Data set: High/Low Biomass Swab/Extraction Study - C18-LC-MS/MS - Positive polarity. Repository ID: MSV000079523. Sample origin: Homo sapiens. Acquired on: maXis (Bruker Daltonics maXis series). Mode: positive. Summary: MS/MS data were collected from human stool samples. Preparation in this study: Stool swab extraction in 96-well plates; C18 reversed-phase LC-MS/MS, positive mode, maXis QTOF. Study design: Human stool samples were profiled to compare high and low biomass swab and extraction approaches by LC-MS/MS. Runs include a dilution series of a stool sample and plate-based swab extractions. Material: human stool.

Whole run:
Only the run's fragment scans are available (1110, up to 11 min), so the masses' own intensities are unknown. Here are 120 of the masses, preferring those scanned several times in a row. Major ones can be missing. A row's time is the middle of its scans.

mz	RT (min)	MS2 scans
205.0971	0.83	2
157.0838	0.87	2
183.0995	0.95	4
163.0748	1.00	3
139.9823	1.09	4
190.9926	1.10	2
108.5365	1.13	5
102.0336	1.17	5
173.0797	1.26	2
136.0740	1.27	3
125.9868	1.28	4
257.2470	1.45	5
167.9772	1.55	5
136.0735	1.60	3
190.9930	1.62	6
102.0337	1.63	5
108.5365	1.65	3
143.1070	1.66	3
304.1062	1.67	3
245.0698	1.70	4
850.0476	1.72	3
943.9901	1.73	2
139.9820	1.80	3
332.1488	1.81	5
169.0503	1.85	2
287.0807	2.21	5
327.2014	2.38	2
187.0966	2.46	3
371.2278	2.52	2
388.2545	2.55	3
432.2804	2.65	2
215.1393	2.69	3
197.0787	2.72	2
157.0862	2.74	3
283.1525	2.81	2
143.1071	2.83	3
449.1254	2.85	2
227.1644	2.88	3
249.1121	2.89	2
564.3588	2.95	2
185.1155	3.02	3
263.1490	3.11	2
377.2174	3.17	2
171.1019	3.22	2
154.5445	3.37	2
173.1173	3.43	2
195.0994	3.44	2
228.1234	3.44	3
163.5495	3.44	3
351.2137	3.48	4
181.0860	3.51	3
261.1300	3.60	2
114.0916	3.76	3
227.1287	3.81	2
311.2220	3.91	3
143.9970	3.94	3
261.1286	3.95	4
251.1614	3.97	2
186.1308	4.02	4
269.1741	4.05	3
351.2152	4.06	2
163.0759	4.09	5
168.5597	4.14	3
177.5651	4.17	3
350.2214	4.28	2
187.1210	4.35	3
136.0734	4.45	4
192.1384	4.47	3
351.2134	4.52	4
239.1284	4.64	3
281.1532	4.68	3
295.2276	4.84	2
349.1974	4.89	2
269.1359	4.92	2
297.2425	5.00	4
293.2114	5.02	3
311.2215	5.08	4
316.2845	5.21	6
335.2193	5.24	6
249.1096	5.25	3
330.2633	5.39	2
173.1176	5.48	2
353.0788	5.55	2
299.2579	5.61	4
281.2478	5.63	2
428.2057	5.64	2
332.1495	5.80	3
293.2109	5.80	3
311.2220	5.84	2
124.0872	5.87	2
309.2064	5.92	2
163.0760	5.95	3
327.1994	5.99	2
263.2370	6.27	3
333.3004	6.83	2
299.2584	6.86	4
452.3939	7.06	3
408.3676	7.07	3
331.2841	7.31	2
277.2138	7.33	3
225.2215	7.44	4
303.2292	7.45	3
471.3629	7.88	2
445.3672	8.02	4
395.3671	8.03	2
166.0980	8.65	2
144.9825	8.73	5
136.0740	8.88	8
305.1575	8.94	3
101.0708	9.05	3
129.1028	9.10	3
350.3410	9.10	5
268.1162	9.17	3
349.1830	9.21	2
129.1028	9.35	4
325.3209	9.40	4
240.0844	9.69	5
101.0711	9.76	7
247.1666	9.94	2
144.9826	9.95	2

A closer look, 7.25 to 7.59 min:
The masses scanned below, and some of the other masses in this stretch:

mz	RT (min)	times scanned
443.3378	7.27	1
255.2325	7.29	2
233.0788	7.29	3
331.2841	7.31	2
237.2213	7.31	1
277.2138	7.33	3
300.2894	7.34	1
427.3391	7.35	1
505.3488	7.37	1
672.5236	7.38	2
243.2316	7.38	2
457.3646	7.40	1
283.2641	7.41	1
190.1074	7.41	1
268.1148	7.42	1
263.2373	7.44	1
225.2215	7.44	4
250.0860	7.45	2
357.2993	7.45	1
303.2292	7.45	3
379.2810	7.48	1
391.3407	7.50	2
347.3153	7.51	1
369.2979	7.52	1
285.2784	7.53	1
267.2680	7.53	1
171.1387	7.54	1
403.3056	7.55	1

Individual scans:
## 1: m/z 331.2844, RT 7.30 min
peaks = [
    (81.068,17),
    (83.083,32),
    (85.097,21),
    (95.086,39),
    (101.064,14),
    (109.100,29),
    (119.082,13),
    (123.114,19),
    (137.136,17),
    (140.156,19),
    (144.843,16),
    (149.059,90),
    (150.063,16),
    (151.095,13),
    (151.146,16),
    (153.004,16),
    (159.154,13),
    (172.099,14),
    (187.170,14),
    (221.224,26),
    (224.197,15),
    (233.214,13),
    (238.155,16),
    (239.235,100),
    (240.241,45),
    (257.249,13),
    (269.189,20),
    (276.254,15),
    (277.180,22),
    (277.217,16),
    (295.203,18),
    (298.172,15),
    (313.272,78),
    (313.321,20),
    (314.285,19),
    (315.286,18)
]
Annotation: The ion is C19H39O4+.

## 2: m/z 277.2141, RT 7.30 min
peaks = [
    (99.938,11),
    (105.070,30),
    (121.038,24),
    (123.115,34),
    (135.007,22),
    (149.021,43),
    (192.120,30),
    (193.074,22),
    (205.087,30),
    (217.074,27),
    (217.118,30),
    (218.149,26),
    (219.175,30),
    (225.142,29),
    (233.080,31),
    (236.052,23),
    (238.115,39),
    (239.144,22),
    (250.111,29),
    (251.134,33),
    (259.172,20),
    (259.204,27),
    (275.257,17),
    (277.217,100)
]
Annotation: The ion is C16H30NaO2+. Another ion of the same compound would help confirm this. Much of the strong signal is not assigned to this ion.

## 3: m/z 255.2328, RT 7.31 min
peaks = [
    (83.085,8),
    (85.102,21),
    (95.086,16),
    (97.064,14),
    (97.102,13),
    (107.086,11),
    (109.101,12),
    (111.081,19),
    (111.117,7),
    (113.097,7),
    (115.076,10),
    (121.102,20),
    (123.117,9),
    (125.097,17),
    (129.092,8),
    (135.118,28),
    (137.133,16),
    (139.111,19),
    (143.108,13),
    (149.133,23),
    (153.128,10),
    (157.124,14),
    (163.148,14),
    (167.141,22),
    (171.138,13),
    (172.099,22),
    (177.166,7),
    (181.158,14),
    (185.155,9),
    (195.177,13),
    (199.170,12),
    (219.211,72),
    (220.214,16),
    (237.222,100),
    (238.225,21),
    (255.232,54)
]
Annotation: Likely the lipid FA 16:1 (C16H30O2, [M+H]+). Confidence 0.80.
Annotated peaks: 83.085 C6H11+ loss of C10H20O2; 85.102 C6H13+ loss of C10H18O2; 95.086 C7H11+ loss of C9H20O2; 97.064 C6H9O+ loss of C10H22O; 97.102 C7H13+ loss of C9H18O2; 107.086 C8H11+; 109.101 C8H13+ loss of C8H18O2; 111.081 C7H11O+ loss of C9H20O; 111.117 C8H15+ loss of C8H16O2; 113.097 C7H13O+ loss of C9H18O; 115.076 C6H11O2+ loss of C10H20; 121.102 C9H13+; 123.117 C9H15+ loss of C7H16O2; 125.097 C8H13O+ loss of C8H18O; 129.092 C7H13O2+ loss of C9H18; 135.118 C10H15+; 137.133 C10H17+ loss of C6H14O2; 139.111 C9H15O+ loss of C7H16O; 143.108 C8H15O2+ loss of C8H16; 153.128 C10H17O+ loss of C6H14O; 157.124 C9H17O2+ loss of C7H14; 171.138 C10H19O2+ loss of C6H12; 181.158 C12H21O+ loss of C4H10O; 185.155 C11H21O2+ loss of C5H10; 199.170 C12H23O2+ loss of C4H8; 219.211 C16H27+ loss of 2 H2O; 237.222 C16H29O+ loss of H2O; 255.232 C16H31O2+ precursor

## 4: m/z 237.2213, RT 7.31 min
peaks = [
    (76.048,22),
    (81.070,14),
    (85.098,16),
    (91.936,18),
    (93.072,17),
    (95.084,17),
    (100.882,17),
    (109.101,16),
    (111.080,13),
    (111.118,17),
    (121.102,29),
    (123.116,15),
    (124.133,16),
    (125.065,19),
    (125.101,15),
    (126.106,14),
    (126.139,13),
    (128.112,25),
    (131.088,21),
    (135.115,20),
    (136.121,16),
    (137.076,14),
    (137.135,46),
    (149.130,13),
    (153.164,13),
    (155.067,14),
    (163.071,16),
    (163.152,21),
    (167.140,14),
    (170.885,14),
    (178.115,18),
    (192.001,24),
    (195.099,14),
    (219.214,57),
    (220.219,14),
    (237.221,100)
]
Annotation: Tentative composition C16H29O+. Much of the strong signal is not assigned to this ion.

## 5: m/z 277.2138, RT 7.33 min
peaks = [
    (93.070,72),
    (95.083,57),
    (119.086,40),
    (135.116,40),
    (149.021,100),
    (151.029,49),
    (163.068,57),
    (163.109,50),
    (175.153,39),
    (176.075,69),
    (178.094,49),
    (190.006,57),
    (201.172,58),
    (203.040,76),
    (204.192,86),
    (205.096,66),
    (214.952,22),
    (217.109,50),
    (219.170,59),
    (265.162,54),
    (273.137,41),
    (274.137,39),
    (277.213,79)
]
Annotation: Elutes with scan 3, and together they fit one molecule, C16H30O2, as [M+H]+ there and [M+Na]+ here. The ion is then C16H30NaO2+.

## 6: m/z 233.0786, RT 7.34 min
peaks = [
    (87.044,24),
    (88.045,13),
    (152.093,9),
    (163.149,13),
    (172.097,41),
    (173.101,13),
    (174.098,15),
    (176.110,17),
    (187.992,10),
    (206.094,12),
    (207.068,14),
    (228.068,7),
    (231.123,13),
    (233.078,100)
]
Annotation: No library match. No formula scored well. Fragments with one fitting formula: 87.044 C4H7O2+.

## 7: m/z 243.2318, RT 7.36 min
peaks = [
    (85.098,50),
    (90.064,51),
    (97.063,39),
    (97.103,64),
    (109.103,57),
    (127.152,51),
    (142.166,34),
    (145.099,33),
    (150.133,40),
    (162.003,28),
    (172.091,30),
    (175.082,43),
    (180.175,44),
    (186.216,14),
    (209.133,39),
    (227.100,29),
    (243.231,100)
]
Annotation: The ion is C15H31O2+. This scan alone may not settle the call. Much of the strong signal is not assigned to this ion.

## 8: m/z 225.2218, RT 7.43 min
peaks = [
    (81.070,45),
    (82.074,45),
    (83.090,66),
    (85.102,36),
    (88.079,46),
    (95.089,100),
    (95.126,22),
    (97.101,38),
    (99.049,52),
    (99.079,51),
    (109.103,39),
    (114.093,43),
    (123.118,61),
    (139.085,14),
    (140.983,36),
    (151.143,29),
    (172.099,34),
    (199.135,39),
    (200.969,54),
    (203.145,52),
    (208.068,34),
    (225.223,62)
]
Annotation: Tentative composition C15H29O+. This scan alone may not settle the call. Much of the strong signal is not assigned to this ion.

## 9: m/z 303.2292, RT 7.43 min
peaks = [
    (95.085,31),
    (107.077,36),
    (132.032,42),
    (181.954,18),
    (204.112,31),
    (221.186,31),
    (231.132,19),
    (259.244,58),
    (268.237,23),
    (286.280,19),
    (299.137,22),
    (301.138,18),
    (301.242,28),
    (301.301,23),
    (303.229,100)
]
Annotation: The ion is C18H32NaO2+. Another ion of the same compound would help confirm this.

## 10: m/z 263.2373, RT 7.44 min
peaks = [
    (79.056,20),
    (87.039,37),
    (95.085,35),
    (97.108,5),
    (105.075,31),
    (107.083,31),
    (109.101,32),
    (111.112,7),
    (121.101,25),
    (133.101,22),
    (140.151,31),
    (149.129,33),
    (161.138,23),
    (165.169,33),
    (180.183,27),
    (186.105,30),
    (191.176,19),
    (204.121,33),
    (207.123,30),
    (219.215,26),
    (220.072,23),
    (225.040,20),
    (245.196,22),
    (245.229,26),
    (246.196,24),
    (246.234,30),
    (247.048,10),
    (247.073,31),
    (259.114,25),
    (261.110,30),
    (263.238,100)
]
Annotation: Tentative composition C18H31O+. Much of the strong signal is not assigned to this ion.

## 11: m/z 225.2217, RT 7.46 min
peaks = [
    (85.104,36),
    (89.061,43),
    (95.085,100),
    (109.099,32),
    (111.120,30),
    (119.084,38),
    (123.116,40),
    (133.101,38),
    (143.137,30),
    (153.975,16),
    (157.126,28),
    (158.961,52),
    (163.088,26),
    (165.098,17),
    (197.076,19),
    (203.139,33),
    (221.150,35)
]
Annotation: Tentative composition C15H29O+. This scan alone may not settle the call. Much of the strong signal is not assigned to this ion.

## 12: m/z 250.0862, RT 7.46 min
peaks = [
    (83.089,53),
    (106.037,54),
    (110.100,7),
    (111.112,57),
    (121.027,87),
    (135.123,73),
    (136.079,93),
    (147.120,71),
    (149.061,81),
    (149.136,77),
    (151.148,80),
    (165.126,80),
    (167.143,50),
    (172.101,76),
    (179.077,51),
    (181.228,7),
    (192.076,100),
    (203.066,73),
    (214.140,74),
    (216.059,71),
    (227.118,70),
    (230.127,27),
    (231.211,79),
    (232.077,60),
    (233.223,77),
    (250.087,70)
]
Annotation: The ion is C16H12NO2+. This scan alone may not settle the call. Much of the strong signal is not assigned to this ion.

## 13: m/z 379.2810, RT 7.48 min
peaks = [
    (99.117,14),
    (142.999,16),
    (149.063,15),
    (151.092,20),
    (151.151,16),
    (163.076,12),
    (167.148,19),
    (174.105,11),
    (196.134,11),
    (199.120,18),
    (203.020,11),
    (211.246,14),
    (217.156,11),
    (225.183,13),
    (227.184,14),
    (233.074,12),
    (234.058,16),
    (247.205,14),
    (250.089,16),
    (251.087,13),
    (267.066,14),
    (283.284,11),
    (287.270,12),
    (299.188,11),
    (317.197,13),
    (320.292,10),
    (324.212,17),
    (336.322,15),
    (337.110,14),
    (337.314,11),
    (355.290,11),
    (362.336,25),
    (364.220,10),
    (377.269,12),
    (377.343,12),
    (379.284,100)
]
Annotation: Tentative composition C21H40NaO4+. Another ion of the same compound would help confirm this. Much of the strong signal is not assigned to this ion.

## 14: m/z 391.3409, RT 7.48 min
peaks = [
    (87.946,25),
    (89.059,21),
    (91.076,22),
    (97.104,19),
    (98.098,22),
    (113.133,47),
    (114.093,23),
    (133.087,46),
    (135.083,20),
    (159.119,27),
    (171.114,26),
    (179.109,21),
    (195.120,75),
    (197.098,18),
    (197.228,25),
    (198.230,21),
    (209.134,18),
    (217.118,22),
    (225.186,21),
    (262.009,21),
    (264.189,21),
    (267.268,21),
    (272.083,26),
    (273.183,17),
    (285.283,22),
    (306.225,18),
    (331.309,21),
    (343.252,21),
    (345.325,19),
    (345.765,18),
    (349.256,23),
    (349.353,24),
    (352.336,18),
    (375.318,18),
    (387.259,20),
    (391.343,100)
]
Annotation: Tentative composition C22H47O5+. This scan alone may not settle the call. Much of the strong signal is not assigned to this ion.

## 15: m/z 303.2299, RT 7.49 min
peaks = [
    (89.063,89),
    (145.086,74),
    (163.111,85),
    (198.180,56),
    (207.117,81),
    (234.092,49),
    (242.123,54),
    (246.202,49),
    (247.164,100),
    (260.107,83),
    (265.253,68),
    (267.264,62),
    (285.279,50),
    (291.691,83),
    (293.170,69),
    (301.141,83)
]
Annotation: The ion is C18H32NaO2+. Another ion of the same compound would help confirm this. Much of the strong signal is not assigned to this ion.

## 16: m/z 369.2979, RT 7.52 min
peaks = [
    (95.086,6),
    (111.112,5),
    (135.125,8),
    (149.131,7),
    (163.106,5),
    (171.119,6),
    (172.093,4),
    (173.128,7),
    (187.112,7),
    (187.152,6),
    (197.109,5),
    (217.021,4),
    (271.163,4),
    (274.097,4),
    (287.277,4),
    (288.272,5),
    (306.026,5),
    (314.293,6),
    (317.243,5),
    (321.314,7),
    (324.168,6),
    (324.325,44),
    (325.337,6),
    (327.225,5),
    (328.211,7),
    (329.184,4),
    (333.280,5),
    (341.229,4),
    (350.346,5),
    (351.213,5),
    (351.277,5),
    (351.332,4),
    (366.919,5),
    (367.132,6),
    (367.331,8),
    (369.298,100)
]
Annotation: Tentative composition C20H42NaO4+. Another ion of the same compound would help confirm this.

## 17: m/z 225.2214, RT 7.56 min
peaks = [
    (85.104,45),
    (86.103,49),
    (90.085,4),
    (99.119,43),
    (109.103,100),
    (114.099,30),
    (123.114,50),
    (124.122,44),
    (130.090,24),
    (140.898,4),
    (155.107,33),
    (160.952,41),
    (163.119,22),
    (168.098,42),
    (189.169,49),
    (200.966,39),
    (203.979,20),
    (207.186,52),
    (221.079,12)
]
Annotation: Tentative composition C15H29O+. This scan alone may not settle the call. Much of the strong signal is not assigned to this ion.

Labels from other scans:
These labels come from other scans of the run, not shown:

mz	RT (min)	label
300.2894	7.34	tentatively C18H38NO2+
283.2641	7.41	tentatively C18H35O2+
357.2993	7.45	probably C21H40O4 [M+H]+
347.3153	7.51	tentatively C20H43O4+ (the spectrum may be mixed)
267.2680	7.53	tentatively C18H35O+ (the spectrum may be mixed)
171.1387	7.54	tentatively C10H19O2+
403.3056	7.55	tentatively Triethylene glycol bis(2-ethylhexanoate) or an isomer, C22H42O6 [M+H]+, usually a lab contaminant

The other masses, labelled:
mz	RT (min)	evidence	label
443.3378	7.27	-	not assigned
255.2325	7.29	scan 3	likely FA 16:1, C16H30O2 [M+H]+
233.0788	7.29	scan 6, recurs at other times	not assigned (perhaps background, or a peak's tail)
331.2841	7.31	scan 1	probably C19H39O4+
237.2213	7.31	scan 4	tentatively C16H29O+ (the spectrum may be mixed)
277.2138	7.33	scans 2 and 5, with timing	probably [M+Na]+ of the molecule that gives 255.2325 (likely FA 16:1)
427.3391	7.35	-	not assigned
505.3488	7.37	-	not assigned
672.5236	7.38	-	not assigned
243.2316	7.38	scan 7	probably C15H31O2+ (the spectrum may be mixed)
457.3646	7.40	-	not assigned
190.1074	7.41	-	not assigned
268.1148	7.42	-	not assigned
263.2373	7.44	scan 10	tentatively C18H31O+ (the spectrum may be mixed)
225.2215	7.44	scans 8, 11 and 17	tentatively C15H29O+ (the spectrum may be mixed)
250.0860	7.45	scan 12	probably C16H12NO2+ (the spectrum may be mixed)
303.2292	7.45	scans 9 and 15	probably C18H32NaO2+
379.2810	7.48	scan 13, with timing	probably [M+Na]+ of the molecule that gives 357.2993 (C21H40O4)
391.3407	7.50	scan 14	tentatively C22H47O5+ (the spectrum may be mixed)
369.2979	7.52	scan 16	tentatively C20H42NaO4+
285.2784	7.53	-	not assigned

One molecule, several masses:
- At 7.29 min, 2 masses probably come from one molecule, likely FA 16:1 (C16H30O2): 255.2325 [M+H]+ and 277.2138 [M+Na]+.
- At 7.45 min, 2 masses probably come from one molecule, C21H40O4: 357.2993 [M+H]+ and 379.2810 [M+Na]+.